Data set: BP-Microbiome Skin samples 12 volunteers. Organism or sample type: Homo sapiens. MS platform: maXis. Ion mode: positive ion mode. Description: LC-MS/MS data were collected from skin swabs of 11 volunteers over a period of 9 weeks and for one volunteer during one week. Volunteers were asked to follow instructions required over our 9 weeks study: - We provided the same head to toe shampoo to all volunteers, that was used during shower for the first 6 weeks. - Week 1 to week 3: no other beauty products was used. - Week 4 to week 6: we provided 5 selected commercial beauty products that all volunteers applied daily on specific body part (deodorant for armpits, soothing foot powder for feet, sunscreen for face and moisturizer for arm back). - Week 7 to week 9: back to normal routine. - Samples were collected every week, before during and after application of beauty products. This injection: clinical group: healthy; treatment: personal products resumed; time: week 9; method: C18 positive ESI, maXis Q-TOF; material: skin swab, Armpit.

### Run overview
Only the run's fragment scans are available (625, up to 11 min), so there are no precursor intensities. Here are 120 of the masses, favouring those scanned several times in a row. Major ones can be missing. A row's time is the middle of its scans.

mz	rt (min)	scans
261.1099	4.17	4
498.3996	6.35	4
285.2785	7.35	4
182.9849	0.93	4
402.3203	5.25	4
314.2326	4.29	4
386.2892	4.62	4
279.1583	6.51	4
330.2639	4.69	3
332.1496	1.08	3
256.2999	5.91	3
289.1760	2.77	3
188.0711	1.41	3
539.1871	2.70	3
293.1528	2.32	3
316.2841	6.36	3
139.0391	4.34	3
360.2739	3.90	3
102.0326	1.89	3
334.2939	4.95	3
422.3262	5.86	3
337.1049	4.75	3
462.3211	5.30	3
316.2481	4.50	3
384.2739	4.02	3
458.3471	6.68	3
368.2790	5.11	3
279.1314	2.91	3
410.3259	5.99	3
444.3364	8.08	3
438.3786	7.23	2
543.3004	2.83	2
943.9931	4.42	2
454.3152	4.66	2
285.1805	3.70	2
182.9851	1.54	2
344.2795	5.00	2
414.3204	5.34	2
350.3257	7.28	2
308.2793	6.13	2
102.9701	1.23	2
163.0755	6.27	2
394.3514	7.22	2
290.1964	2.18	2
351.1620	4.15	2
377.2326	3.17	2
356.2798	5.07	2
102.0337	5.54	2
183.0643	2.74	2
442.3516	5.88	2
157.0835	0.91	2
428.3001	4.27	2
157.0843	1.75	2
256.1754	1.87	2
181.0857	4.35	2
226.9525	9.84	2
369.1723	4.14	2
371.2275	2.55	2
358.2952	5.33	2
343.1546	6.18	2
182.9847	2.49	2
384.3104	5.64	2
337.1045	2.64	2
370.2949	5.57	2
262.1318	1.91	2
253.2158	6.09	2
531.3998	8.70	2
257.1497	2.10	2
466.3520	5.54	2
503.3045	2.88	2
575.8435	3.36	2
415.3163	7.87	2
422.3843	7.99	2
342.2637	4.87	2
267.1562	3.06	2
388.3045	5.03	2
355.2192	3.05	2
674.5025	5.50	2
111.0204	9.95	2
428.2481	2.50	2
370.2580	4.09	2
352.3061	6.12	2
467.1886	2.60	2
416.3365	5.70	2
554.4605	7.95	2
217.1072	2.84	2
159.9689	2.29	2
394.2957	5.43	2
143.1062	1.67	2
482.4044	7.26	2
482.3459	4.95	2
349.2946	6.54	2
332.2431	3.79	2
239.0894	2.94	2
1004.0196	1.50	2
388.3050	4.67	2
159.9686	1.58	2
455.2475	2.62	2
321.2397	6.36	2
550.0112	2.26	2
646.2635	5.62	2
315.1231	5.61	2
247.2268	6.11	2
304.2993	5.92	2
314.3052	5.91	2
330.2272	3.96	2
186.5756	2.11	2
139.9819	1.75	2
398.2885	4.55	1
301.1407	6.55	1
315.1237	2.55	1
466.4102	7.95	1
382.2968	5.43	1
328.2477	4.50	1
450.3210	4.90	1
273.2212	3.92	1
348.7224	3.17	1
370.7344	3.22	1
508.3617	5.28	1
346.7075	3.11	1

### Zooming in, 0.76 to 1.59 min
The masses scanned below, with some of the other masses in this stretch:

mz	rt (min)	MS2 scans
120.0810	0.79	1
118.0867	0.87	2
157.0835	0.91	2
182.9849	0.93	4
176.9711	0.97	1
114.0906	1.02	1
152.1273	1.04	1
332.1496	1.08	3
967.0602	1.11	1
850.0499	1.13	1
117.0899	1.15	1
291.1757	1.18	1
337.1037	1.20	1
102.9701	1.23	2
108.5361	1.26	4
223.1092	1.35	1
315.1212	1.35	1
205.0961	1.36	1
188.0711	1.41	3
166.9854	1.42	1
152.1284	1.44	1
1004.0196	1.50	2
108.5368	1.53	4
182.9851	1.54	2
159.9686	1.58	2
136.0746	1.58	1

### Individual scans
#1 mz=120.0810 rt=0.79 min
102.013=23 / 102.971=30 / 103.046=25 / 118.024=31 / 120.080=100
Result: Best ion formula, uncertain: C8H10N+.

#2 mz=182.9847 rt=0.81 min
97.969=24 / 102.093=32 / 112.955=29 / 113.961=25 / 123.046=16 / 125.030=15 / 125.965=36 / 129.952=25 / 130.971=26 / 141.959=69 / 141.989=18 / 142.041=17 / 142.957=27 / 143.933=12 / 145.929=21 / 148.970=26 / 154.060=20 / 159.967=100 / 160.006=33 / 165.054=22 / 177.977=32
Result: Likely inorganic or metal-containing ion. This scan alone may not settle the call. Estimated probability 0.78.

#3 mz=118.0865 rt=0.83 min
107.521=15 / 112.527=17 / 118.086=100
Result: Composition C5H12NO2+; not identified further. This scan alone may not settle the call.

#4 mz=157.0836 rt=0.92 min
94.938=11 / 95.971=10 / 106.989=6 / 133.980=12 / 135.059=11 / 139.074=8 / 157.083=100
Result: Best ion formula, uncertain: C6H14NaO3+. This ion alone may not settle the call.

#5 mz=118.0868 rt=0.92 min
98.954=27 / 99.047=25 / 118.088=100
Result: Best ion formula, uncertain: C5H12NO2+.

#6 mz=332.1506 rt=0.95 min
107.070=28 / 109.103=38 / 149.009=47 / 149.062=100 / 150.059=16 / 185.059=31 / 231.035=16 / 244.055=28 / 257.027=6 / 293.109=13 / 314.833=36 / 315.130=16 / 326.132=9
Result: Best ion formula, uncertain: C18H22NO5+. This scan alone may not settle the call. Some main peaks are unassigned, so the spectrum may be mixed.

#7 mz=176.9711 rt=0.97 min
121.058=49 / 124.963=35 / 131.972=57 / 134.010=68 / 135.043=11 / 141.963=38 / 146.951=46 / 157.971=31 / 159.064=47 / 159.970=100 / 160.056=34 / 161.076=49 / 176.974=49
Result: Best ion formula, uncertain: CH7O6P2+. This scan alone may not settle the call. Some main peaks are unassigned, so the spectrum may be mixed.

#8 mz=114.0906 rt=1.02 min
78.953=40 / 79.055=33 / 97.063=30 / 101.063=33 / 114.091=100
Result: Best ion formula, uncertain: C6H12NO+.

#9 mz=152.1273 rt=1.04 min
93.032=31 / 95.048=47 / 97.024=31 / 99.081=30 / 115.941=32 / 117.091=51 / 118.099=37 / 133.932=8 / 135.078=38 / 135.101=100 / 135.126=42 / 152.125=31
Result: Best ion formula, uncertain: C6H18NO3+. This scan alone may not settle the call.

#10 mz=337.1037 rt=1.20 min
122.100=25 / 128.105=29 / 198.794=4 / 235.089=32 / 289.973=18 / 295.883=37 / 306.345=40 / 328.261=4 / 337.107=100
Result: Best ion formula, uncertain: C18H18NaO5+. This ion alone may not settle the call. Some main peaks are unassigned, so the spectrum may be mixed.

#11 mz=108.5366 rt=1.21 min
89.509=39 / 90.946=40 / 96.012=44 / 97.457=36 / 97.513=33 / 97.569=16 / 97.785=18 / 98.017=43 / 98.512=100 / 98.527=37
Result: Likely inorganic or metal-containing ion. This scan alone may not settle the call. Estimated probability 0.73.

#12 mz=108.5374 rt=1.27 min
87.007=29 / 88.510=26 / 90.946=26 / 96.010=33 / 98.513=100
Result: Likely inorganic or metal-containing ion. This scan alone may not settle the call. Estimated probability 0.77.

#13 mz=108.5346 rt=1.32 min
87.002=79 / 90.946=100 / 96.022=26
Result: Likely inorganic or metal-containing ion. This scan alone may not settle the call. Estimated probability 0.78.

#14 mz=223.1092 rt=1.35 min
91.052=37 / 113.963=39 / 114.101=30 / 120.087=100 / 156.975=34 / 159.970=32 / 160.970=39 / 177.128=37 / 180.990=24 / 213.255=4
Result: Composition C11H15N2O3+; not identified further. This scan alone may not settle the call. Some main peaks are unassigned, so the spectrum may be mixed.

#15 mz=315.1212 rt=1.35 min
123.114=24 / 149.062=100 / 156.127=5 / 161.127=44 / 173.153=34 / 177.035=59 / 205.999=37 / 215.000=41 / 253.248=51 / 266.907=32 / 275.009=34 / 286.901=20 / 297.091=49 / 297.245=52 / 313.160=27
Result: Best ion formula, uncertain: C18H19O5+. This scan alone may not settle the call. Some main peaks are unassigned, so the spectrum may be mixed.

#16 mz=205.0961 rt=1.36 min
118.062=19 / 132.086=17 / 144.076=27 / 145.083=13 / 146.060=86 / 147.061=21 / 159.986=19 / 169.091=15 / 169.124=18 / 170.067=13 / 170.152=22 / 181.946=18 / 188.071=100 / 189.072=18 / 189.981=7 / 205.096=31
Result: Composition C11H13N2O2+; not identified further. This scan alone may not settle the call. Some main peaks are unassigned, so the spectrum may be mixed.

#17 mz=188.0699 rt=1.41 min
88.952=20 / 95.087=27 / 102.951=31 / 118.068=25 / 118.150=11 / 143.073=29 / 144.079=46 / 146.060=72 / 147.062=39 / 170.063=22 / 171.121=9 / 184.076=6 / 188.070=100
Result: Composition C11H10NO2+; not identified further.

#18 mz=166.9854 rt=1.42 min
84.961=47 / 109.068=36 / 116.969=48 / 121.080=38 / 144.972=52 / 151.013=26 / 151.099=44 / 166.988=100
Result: Likely inorganic or metal-containing ion. This scan alone may not settle the call. Estimated probability 0.72.

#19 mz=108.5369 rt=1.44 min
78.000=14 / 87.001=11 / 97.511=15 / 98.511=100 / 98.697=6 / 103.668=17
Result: Likely inorganic or metal-containing ion. This scan alone may not settle the call. Estimated probability 0.78.

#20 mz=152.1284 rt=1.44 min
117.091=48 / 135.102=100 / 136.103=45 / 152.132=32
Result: Likely formula C6H14O3 ([M+NH4]+, ion C6H18NO3+). Estimated probability 0.98.
Assigned peaks: m/z 117.091 C6H13O2+ (H2O + NH3 lost) | m/z 135.102 C6H15O3+ (NH3 lost)
Ranked candidates for C6H14O3 [M+NH4]+: 1,1'-oxydi-2-propanol, CC(O)COCC(C)O (0.14) | 2-(2-Ethoxyethoxy)ethanol, CCOCCOCCO (0.11) | not listed (0.75)

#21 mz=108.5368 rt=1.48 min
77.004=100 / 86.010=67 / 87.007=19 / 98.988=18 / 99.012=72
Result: Likely inorganic or metal-containing ion. This scan alone may not settle the call. Estimated probability 0.61.

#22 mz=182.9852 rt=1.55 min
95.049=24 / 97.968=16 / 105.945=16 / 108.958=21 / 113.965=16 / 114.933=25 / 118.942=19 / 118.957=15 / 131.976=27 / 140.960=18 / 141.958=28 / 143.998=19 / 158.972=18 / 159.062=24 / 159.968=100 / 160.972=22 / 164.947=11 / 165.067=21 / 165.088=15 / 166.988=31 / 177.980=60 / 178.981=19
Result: Likely inorganic or metal-containing ion. This scan alone may not settle the call. Estimated probability 0.78.

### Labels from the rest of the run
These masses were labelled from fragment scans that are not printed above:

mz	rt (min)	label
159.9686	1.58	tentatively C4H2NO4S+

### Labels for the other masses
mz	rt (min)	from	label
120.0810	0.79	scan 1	tentatively C8H10N+
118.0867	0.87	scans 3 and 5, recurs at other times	probably C5H12NO2+ (perhaps background, or a peak's tail)
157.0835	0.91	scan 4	tentatively C6H14NaO3+
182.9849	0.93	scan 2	probably an inorganic or metal-containing ion
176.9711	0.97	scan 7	tentatively CH7O6P2+ (the spectrum may be mixed)
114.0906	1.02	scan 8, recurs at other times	tentatively C6H12NO+ (perhaps background, or a peak's tail)
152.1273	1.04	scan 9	tentatively C6H18NO3+
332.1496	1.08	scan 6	tentatively C18H22NO5+ (the spectrum may be mixed)
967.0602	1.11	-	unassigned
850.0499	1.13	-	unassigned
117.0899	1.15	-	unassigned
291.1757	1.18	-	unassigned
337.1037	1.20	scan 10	tentatively C18H18NaO5+ (the spectrum may be mixed)
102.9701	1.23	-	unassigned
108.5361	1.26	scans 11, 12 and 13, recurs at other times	probably an inorganic or metal-containing ion (perhaps background, or a peak's tail)
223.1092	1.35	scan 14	probably C11H15N2O3+ (the spectrum may be mixed)
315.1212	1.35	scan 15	tentatively C18H19O5+ (the spectrum may be mixed)
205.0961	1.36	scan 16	probably C11H13N2O2+ (the spectrum may be mixed)
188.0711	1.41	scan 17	probably C11H10NO2+
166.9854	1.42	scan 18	probably an inorganic or metal-containing ion
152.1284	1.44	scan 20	probably C6H14O3 [M+NH4]+
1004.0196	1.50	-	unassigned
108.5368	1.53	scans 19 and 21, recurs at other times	probably an inorganic or metal-containing ion (perhaps background, or a peak's tail)
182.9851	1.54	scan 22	probably an inorganic or metal-containing ion
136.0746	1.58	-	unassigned